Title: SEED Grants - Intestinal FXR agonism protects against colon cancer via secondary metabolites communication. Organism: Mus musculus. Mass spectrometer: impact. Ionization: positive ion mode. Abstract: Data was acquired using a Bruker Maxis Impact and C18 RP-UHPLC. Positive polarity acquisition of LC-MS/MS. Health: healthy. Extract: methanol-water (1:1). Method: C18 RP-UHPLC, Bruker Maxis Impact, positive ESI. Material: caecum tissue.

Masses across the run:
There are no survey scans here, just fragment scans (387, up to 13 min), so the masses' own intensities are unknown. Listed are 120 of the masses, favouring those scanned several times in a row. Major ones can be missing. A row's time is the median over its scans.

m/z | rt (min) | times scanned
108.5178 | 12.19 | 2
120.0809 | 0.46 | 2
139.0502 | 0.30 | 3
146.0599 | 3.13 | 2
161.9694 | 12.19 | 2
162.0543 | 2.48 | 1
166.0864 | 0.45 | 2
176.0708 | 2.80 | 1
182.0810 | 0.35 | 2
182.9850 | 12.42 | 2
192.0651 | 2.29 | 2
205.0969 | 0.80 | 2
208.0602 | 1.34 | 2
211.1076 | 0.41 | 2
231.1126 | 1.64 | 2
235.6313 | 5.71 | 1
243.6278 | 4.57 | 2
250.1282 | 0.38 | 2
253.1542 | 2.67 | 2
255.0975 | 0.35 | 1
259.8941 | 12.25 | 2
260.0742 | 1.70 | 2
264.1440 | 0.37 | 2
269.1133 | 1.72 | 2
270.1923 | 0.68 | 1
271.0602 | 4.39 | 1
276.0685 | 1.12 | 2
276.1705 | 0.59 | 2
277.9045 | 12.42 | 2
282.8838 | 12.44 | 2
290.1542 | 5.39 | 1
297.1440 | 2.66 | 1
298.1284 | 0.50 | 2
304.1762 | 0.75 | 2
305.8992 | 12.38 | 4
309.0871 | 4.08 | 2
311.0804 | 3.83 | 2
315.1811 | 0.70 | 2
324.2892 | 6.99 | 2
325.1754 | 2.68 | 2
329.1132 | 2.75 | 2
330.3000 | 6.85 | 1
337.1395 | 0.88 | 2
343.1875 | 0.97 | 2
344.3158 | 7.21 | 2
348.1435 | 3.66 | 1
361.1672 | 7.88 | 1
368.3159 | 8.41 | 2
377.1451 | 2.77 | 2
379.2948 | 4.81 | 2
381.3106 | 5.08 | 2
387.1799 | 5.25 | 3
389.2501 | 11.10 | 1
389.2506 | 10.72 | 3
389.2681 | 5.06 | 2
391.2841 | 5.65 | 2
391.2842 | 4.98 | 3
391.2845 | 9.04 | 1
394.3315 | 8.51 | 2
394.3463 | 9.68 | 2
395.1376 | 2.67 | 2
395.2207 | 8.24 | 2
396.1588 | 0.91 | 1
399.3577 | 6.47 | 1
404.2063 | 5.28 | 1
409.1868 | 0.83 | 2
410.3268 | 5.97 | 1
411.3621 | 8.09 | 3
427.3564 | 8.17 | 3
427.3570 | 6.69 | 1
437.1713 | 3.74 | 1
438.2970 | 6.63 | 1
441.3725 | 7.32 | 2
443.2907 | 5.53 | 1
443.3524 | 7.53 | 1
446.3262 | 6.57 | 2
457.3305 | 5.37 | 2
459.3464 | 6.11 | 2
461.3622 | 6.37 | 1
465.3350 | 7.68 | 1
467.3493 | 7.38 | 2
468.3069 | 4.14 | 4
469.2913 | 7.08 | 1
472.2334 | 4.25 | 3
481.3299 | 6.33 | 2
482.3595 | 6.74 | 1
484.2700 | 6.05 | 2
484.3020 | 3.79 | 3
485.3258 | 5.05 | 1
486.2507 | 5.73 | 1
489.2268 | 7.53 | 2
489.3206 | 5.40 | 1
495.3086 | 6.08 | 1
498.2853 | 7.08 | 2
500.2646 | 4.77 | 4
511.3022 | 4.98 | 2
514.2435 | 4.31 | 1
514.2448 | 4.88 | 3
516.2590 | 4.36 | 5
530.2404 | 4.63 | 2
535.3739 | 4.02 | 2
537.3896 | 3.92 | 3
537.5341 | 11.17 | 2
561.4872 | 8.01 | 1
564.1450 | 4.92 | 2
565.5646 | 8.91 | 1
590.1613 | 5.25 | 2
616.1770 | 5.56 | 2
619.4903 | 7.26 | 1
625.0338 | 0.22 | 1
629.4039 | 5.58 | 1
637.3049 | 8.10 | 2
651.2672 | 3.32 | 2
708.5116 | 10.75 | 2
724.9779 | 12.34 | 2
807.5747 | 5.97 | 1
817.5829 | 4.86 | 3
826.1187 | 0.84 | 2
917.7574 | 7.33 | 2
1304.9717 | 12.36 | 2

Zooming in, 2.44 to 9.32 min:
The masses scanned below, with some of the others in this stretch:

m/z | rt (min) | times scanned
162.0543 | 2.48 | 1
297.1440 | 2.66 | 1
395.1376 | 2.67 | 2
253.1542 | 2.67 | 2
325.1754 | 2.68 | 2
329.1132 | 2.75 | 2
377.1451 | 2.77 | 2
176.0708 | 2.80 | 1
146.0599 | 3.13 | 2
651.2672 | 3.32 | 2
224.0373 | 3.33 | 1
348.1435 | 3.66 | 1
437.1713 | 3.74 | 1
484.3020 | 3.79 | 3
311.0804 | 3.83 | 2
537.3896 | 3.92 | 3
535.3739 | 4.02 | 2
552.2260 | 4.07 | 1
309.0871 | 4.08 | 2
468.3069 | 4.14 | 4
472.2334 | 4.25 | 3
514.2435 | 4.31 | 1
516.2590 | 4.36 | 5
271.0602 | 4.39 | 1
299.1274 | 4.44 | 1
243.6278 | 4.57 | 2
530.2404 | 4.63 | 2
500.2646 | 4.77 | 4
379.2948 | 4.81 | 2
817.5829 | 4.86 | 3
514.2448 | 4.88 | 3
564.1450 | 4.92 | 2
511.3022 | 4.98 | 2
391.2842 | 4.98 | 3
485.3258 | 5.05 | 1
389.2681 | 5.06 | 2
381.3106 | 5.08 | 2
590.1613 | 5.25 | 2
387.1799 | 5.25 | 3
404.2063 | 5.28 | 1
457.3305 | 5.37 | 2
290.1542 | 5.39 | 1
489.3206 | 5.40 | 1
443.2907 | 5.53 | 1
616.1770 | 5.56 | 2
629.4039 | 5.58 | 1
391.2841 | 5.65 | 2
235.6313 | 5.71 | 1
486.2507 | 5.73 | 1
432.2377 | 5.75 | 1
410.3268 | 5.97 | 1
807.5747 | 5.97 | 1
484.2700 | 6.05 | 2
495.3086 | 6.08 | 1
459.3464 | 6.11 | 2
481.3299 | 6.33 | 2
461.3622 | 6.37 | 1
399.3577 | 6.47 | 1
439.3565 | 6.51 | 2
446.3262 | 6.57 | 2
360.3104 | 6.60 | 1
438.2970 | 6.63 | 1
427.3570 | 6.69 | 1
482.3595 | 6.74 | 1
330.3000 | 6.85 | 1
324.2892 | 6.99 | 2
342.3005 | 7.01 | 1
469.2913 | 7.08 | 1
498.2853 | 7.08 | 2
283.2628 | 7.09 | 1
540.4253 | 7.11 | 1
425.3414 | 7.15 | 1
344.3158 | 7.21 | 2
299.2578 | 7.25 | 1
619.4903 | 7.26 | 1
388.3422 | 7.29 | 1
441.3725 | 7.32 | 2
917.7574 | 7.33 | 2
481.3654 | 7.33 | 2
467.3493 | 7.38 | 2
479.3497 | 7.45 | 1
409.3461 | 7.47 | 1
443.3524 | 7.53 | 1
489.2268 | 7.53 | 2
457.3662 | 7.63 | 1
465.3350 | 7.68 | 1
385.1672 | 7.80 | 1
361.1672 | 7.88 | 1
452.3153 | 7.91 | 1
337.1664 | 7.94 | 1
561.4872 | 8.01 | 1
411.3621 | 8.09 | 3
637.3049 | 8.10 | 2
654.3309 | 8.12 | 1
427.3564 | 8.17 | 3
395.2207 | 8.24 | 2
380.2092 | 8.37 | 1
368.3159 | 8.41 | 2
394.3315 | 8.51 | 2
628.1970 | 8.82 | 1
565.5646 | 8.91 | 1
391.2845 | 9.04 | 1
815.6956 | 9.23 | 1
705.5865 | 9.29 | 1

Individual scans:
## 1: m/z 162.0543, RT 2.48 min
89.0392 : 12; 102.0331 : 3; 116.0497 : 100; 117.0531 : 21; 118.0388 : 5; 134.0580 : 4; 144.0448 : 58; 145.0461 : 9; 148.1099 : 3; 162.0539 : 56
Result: Assigned product ions: 144.0448 C9H6NO+, 116.0497 C8H6N+, 89.0392 C7H5+. Likely formula C9H7NO2 ([M+H]+, ion C9H8NO2+).
Candidates for C9H7NO2 [M+H]+, with the chance of each:
- 2,4-Quinolinediol, Oc1cc(O)c2ccccc2n1 21%
- 2,8-Quinolinediol, O=c1ccc2cccc(O)c2[nH]1 6%
- quinoline-2,6-diol, Oc1ccc2nc(O)ccc2c1 4%
- 7-hydroxy-1H-quinolin-2-one, O=c1ccc2ccc(O)cc2[nH]1 4%
- none of these 65%

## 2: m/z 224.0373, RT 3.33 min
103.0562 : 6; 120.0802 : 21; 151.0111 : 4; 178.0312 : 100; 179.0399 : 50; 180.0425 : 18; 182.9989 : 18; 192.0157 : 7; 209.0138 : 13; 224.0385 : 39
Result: Peaks explained: 178.0312 C9H8NOS+, 120.0802 C8H10N+. Likely formula C10H9NO3S ([M+H]+, ion C10H10NO3S+).

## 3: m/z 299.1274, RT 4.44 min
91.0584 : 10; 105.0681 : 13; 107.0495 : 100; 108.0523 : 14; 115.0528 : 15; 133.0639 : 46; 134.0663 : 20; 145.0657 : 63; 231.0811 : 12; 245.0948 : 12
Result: Fragments: 245.0948 C18H13O+, 231.0811 C17H11O+, 145.0657 C10H9O+, 133.0639 C9H9O+, 107.0495 C7H7O+. The ion is C18H19O4+.
Candidates for C18H18O4 [M+H]+, with the chance of each:
- Enterolactone, O=C1OCC(Cc2cccc(O)c2)C1Cc1cccc(O)c1 28%
- 3,4-bis[(4-hydroxyphenyl)methyl]oxolan-2-one, O=C1OCC(Cc2ccc(O)cc2)C1Cc1ccc(O)cc1 11%
- none of these 61%

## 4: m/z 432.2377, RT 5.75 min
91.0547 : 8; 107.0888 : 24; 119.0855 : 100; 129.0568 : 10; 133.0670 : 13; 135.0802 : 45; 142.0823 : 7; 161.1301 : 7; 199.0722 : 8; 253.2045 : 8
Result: Peaks explained: 135.0802 C9H11O+, 119.0855 C9H11+, 91.0547 C7H7+. The ion is C24H34NO6+.

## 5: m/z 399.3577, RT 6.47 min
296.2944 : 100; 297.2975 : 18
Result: [M+H]+ of C23H46N2O3; probably pendecamaine, CCCCCCCCCCCCCCCC(=O)NCCC[N+](C)(C)CC(=O)[O-] or a near isomer. Likely class: Carboxylic acids and derivatives.

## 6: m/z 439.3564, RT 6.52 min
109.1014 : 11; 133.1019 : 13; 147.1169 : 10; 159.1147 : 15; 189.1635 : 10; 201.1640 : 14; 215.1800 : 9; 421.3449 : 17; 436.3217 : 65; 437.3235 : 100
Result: Neutral losses: H2O to 421.3449. Fragments: 421.3449 C30H45O+, 201.1640 C15H21+. The ion is C30H47O2+. Some main peaks are unassigned, so the spectrum may be mixed.

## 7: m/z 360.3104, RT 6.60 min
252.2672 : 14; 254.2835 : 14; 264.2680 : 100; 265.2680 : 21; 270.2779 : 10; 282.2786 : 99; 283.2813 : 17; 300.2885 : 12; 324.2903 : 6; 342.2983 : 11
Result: Neutral losses: C2H4O2 to 300.2885. Assigned product ions: 300.2885 C18H38NO2+, 282.2786 C18H36NO+, 270.2779 C17H36NO+, 264.2680 C18H34N+, 254.2835 C17H36N+, 252.2672 C17H34N+. A weak lead: Cer 20:0;O3, C20H41NO4, [M+H]+.

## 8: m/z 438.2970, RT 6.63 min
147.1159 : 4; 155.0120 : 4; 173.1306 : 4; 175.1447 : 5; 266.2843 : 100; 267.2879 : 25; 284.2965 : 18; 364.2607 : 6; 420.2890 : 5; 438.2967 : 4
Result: A weak lead: LPE O-16:1, C21H44NO6P, [M+H]+. This scan alone may not settle the call.

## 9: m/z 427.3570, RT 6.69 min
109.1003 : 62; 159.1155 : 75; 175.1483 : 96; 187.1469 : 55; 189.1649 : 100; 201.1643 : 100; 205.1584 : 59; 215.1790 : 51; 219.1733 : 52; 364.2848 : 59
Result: Ion formula probably C29H47O2+. This scan alone may not settle the call.

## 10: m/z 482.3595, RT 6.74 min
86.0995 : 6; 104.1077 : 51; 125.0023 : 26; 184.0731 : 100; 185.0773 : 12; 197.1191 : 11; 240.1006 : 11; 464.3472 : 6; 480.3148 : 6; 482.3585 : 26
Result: Fragments: 240.1006 C8H19NO5P+, 184.0731 C5H15NO4P+, 104.1077 C5H14NO+. Likely formula C24H52NO6P ([M+H]+, ion C24H53NO6P+). Likely class: Glycerophospholipids.

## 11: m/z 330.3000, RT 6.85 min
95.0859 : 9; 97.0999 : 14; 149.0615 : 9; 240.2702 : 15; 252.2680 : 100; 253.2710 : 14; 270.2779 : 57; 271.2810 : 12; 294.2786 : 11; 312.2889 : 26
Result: Neutral losses: H2O to 312.2889, 2 H2O to 294.2786, C2H4O2 to 270.2779. Probably Cer 19:0;O2, C19H39NO3, as [M+H]+.

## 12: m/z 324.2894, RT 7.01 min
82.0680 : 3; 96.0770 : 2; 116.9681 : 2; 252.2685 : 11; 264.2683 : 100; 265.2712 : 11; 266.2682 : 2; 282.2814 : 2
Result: Neutral losses: C2H4O2 to 264.2683. The ion is C20H38NO2+. This scan alone may not settle the call.

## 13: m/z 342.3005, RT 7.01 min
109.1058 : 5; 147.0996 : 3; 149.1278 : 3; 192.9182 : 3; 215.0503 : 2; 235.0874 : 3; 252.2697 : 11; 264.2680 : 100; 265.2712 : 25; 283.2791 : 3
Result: Ion formula probably C20H40NO3+. Another ion of the same compound would help confirm this.

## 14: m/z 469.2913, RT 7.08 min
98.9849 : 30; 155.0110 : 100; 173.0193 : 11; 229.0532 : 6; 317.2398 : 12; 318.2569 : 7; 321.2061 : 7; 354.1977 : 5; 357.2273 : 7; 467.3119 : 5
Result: A weak lead: LPG O-16:1, C22H45O8P, [M+H]+. This scan alone may not settle the call.

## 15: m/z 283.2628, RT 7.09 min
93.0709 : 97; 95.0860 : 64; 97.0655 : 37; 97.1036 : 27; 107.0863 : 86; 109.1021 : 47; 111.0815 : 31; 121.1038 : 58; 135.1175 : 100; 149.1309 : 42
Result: The ion is C18H35O2+. Another ion of the same compound would help confirm this.

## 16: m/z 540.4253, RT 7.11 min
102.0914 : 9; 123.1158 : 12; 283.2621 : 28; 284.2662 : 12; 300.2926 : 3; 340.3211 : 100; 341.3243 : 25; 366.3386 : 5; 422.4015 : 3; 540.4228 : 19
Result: Assigned ions: 340.3211 C21H42NO2+, 283.2621 C18H35O2+. Likely formula C31H57NO6 ([M+H]+, ion C31H58NO6+). Likely class: Fatty Acyls.
Candidates for C31H57NO6 [M+H]+, with the chance of each:
- CCCCCCCCCCCCCCCC(=O)OCCN1C(C)(C)CC(OC(=O)CCC(=O)O)CC1(C)C (in silico) 23%
- none of these 77%

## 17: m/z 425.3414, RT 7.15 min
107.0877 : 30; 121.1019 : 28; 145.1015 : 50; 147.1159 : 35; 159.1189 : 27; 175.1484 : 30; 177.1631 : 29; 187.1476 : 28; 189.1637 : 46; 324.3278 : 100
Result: Ion formula probably C29H45O2+. This scan alone may not settle the call.

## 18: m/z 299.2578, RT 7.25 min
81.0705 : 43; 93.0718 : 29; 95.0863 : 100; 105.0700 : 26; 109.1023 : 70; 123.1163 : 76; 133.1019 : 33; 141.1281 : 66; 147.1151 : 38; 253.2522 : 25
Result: Neutral losses: CH2O2 to 253.2522. Peaks explained: 141.1281 C9H17O+, 123.1163 C9H15+, 95.0863 C7H11+, 81.0705 C6H9+. [M+H]+ of C18H34O3; best candidate, uncertain: 10-Oxooctadecanoic acid, CCCCCCCCC(=O)CCCCCCCCC(=O)O. Likely class: Fatty Acyls.
Candidates for C18H34O3 [M+H]+, with the chance of each:
- 10-Oxooctadecanoic acid, CCCCCCCCC(=O)CCCCCCCCC(=O)O 61%
- none of these 39%

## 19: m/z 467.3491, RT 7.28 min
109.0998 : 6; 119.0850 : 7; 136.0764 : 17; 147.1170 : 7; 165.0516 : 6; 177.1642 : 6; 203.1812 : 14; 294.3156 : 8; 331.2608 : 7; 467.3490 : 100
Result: Small ions: 147.1170 C11H15+, 136.0764 C8H10NO+, 119.0850 C9H11+. Often a marker: 136.0764 (tyrosine immonium); isomers are possible.

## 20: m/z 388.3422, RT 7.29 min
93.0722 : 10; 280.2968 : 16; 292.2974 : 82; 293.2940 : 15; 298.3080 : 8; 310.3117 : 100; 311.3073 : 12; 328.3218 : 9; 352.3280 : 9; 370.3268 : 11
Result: Assigned ions: 328.3218 C20H42NO2+, 310.3117 C20H40NO+. The ion is C22H46NO4+.

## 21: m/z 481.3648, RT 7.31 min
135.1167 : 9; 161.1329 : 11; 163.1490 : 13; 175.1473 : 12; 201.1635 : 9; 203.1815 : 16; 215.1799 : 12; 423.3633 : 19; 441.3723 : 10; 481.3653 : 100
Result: Assigned product ions: 423.3633 C30H47O+, 215.1799 C16H23+, 175.1473 C13H19+, 163.1490 C12H19+, 161.1329 C12H17+, 135.1167 C10H15+. Likely formula C30H50O3 ([M+Na]+, ion C30H50NaO3+).

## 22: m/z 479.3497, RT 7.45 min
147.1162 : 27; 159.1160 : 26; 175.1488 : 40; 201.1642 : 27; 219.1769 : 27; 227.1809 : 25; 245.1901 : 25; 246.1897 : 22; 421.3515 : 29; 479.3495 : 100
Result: Ion formula probably C30H48NaO3+. This scan alone may not settle the call.

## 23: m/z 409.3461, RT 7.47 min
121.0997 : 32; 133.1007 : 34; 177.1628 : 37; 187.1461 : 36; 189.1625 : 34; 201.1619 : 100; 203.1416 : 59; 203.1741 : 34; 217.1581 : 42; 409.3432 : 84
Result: Small ions: 133.1007 C10H13+.

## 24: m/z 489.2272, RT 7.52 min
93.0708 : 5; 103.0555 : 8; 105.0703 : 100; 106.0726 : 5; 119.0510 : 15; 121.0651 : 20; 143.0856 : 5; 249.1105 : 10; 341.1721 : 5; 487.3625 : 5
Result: Ion formula probably C30H33O6+. Another ion of the same compound would help confirm this.

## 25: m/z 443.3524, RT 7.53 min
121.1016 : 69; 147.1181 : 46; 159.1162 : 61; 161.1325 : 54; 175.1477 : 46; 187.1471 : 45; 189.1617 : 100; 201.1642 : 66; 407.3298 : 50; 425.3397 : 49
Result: Ion formula probably C29H47O3+. This scan alone may not settle the call.

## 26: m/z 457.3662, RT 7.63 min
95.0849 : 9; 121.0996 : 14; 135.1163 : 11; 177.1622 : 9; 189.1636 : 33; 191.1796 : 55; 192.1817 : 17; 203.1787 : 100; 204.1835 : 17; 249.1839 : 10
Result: Fragments: 203.1787 C15H23+, 191.1796 C14H23+. Tentatively Oleanolic acid, CC1(C)CCC2(C(=O)O)CCC3(C)C(=CCC4C5(C)CCC(O)C(C)(C)C5CCC43C)C2C1 or a related isomer (C30H48O3, [M+H]+). Likely class: Prenol lipids.
Candidates for C30H48O3 [M+H]+, with the chance of each:
- Oleanolic acid, CC1(C)CCC2(C(=O)O)CCC3(C)C(=CCC4C5(C)CCC(O)C(C)(C)C5CCC43C)C2C1 21%
- Ursolic acid, CC1CCC2(C(=O)O)CCC3(C)C(=CCC4C5(C)CCC(O)C(C)(C)C5CCC43C)C2C1C 12%
- Katonic acid, CC1(C(=O)O)CCC2(C)CCC3(C)C(=CCC4C5(C)CCC(O)C(C)(C)C5CCC43C)C2C1 7%
- Ursolic acid (Malol), CC1CC(C(=O)O)C2CCC3(C)C(=CCC4C5(C)CCC(O)C(C)(C)C5CCC43C)C2C1C 5%
- Oleanolic Acid (Caryophyllin), CC1(C)CC(C(=O)O)C2CCC3(C)C(=CCC4C5(C)CCC(O)C(C)(C)C5CCC43C)C2C1 5%
- none of these 50%

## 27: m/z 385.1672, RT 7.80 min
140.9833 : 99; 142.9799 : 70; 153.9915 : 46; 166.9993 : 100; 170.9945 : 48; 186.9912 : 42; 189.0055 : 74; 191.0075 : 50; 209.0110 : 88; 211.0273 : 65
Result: Likely metal adduct ion.

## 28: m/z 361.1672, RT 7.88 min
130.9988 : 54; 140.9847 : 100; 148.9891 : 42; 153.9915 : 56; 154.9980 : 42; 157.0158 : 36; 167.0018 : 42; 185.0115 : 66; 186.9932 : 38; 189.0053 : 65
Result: Likely metal adduct ion. This scan alone may not settle the call.

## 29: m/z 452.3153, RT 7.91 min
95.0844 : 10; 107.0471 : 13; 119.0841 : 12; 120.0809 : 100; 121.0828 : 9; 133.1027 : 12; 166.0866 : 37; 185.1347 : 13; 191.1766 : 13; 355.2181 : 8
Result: Peaks explained: 166.0866 C9H12NO2+, 120.0809 C8H10N+. A weak lead: FA 20:4 amide of phenylalanine, C29H41NO3, [M+H]+.

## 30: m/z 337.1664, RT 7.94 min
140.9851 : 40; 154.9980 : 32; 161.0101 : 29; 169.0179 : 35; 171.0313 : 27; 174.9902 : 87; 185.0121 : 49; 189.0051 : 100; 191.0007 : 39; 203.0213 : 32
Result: Likely metal adduct ion.

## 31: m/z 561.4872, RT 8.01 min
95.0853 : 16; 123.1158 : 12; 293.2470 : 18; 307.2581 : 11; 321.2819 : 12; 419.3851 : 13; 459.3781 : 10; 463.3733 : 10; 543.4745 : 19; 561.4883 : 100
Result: Fragments: 543.4745 C36H63O3+, 293.2470 C19H33O2+. Ion formula probably C36H65O4+.

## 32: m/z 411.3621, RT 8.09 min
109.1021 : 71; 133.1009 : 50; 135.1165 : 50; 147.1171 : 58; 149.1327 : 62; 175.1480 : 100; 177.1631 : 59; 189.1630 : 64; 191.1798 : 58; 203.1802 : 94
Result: Assigned ions: 203.1802 C15H23+, 175.1480 C13H19+. Likely formula C29H46O ([M+H]+, ion C29H47O+). Likely class: Prenol lipids.
Candidates for C29H46O [M+H]+, with the chance of each:
- CC1(C)CCC2CCC3(C)C(=CCC4C5(C)CCC(=O)C(C)(C)C5CCC43C)C2C1 29%
- CC1CCC2(C)CCC3(C)C(=CCC4C5(C)CCC(=O)C(C)C5CCC43C)C2C1C 3%
- none of these 68%

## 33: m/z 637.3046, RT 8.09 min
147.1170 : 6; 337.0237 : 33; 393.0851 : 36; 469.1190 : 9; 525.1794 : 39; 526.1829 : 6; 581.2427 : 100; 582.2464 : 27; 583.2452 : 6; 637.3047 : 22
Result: Neutral losses: C4H8 to 581.2427. Peaks explained: 581.2427 C29H43O8P2+, 525.1794 C25H35O8P2+, 393.0851 C15H23O8P2+, 337.0237 C11H15O8P2+. Ion formula probably C33H51O8P2+.
Candidates for C33H50O8P2 [M+H]+, with the chance of each:
- CC(C)(C)c1ccc(OP2(=O)OCC3(CO2)COP(=O)(Oc2ccc(C(C)(C)C)cc2C(C)(C)C)OC3)c(C(C)(C)C)c1 47%
- none of these 53%

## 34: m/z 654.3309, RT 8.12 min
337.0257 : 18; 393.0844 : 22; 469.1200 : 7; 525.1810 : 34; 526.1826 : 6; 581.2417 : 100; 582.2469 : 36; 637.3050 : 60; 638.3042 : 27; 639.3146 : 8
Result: Neutral losses: NH3 to 637.3050. Ion formula probably C33H54NO8P2+. The call may need more than this one scan.
Candidates for C33H50O8P2 [M+NH4]+, with the chance of each:
- CC(C)(C)c1ccc(OP2(=O)OCC3(CO2)COP(=O)(Oc2ccc(C(C)(C)C)cc2C(C)(C)C)OC3)c(C(C)(C)C)c1 30%
- none of these 70%

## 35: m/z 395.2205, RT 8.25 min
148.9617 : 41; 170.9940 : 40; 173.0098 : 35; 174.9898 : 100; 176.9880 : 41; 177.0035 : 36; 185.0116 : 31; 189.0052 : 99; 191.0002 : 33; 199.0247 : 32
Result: No annotation.

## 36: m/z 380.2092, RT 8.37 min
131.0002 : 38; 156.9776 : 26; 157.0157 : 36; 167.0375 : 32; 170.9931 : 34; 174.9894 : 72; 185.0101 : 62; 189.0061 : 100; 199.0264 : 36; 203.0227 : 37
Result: Likely metal adduct ion.

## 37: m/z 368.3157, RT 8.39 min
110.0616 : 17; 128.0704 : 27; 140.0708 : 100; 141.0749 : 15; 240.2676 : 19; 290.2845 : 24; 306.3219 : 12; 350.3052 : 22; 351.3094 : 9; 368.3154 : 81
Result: Neutral losses: H2O to 350.3052. Ion formula probably C22H42NO3+. This scan alone may not settle the call.
Candidates for C22H41NO3 [M+H]+, with the chance of each:
- 3-O-acetylspectaline, CC(=O)CCCCCCCCCCCCC1CCC(OC(C)=O)C(C)N1 11%
- none of these 89%

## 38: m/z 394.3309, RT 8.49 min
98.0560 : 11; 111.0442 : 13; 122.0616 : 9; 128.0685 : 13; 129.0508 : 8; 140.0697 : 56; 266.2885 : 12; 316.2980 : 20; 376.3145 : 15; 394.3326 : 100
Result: Assigned product ions: 140.0697 C7H10NO2+, 111.0442 C6H7O2+. The ion is C24H44NO3+.

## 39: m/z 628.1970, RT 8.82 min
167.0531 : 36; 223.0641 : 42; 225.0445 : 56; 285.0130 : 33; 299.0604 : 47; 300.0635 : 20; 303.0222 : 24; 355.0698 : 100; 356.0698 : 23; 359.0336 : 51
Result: Likely siloxane background ion.

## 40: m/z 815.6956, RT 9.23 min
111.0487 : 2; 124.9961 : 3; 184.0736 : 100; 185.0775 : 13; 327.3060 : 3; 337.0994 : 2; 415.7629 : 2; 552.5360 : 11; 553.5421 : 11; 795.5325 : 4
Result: Peaks explained: 552.5360 C35H70NO3+, 184.0736 C5H15NO4P+. sphingomyelin; SM 42:1;O2; C47H95N2O6P; [M+H]+. Sum composition; the individual chains are not resolved.

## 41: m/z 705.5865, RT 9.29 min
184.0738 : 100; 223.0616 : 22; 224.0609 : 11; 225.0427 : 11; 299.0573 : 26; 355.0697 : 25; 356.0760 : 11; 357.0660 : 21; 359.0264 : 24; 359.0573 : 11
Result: sphingomyelin; SM 34:0;O2; C39H81N2O6P; [M+H]+.

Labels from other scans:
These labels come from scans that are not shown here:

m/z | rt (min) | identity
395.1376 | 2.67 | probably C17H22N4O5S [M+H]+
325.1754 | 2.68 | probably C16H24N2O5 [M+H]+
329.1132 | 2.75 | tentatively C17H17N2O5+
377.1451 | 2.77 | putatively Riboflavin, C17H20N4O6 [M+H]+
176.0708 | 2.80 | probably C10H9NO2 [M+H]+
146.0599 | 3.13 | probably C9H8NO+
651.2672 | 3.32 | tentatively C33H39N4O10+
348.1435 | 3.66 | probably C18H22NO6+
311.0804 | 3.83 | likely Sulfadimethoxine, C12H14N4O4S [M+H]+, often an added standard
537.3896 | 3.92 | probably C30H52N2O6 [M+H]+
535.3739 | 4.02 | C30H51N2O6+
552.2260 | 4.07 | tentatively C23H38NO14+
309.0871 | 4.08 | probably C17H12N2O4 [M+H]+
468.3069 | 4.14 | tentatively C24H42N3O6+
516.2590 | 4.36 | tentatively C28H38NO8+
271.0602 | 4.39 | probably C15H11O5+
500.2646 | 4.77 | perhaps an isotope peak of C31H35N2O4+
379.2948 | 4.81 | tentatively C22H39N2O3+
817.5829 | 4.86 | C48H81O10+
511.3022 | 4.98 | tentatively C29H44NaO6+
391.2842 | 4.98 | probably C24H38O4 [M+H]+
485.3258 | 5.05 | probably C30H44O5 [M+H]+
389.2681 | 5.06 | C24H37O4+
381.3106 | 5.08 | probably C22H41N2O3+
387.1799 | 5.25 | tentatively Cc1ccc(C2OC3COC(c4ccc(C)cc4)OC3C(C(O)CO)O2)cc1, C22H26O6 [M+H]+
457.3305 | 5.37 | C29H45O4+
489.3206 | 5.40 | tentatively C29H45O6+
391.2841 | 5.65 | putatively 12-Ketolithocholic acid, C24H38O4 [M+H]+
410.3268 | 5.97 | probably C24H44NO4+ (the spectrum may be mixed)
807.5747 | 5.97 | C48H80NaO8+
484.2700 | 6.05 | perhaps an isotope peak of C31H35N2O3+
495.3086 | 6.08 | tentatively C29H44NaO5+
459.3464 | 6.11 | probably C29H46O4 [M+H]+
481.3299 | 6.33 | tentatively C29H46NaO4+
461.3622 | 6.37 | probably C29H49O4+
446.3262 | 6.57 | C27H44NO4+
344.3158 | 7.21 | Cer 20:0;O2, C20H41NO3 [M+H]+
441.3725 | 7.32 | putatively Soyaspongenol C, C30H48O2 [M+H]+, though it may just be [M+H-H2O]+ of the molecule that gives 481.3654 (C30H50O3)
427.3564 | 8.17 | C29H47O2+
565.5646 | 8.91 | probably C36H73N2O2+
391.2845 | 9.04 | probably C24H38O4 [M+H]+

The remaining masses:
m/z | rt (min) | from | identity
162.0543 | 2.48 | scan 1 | probably C9H7NO2 [M+H]+
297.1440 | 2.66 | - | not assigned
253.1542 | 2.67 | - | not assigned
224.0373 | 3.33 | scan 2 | probably C10H9NO3S [M+H]+
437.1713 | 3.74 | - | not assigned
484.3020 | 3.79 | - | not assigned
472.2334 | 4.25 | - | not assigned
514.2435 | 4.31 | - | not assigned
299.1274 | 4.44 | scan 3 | C18H19O4+
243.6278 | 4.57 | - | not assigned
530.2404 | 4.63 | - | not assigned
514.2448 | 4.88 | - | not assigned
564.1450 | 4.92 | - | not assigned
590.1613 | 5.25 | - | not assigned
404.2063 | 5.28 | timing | probably [M+NH4]+ of the molecule that gives 387.1799 (C22H26O6)
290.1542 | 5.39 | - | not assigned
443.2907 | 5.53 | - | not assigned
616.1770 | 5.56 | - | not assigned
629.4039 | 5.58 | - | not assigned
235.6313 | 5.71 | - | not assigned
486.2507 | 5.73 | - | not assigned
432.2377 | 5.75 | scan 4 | C24H34NO6+
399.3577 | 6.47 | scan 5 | likely pendecamaine or an isomer, C23H46N2O3 [M+H]+, usually a lab contaminant
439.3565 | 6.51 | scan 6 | probably C30H47O2+ (the spectrum may be mixed)
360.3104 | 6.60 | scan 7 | tentatively Cer 20:0;O3, C20H41NO4 [M+H]+
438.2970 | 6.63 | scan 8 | tentatively LPE O-16:1, C21H44NO6P [M+H]+
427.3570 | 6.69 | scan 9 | tentatively C29H47O2+
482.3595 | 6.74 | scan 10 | probably C24H52NO6P [M+H]+
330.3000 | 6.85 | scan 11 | likely Cer 19:0;O2, C19H39NO3 [M+H]+
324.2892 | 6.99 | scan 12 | probably C20H38NO2+
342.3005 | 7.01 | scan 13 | tentatively C20H40NO3+
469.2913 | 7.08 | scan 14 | tentatively LPG O-16:1, C22H45O8P [M+H]+
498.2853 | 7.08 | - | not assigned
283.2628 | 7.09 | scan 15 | probably C18H35O2+
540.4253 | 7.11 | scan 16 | probably C31H57NO6 [M+H]+
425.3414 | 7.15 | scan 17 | tentatively C29H45O2+
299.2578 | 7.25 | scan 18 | tentatively 10-Oxooctadecanoic acid, C18H34O3 [M+H]+
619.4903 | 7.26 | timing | probably [2M+Na]+ of the molecule that gives 299.2578 (tentatively 10-Oxooctadecanoic acid)
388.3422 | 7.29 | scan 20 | probably C22H46NO4+
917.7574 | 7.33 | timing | probably [2M+H]+ of the molecule that gives 481.3654 (C30H50O3)
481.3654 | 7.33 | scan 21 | probably C30H50O3 [M+Na]+
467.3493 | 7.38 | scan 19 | not assigned
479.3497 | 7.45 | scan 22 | tentatively C30H48NaO3+
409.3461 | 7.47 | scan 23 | not assigned
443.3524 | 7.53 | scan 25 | tentatively C29H47O3+
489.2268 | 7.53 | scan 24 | tentatively C30H33O6+
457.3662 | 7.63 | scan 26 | tentatively Oleanolic acid or an isomer, C30H48O3 [M+H]+
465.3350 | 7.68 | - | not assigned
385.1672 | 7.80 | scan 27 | probably a metal adduct ion
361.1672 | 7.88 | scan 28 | probably a metal adduct ion
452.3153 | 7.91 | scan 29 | tentatively FA 20:4 amide of phenylalanine, C29H41NO3 [M+H]+
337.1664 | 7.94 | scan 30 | probably a metal adduct ion
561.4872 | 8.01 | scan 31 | tentatively C36H65O4+
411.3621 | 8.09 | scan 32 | probably C29H46O [M+H]+
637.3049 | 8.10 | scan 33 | tentatively C33H51O8P2+
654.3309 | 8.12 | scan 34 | tentatively C33H54NO8P2+
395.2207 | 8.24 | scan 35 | not assigned
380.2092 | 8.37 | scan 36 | probably a metal adduct ion
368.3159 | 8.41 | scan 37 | tentatively C22H42NO3+
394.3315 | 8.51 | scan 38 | probably C24H44NO3+
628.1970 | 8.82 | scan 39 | probably a siloxane background ion
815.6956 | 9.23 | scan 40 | SM 42:1;O2, C47H95N2O6P [M+H]+
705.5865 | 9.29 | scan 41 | SM 34:0;O2, C39H81N2O6P [M+H]+

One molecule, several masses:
- At 5.25 min, 2 masses probably come from one molecule, tentatively Cc1ccc(C2OC3COC(c4ccc(C)cc4)OC3C(C(O)CO)O2)cc1 (C22H26O6): 387.1799 [M+H]+ and 404.2063 [M+NH4]+.
- At 7.25 min, 2 masses probably come from one molecule, tentatively 10-Oxooctadecanoic acid (C18H34O3): 299.2578 [M+H]+ and 619.4903 [2M+Na]+.
- At 7.33 min, 2 masses probably come from one molecule, C30H50O3: 481.3654 [M+Na]+ and 917.7574 [2M+H]+.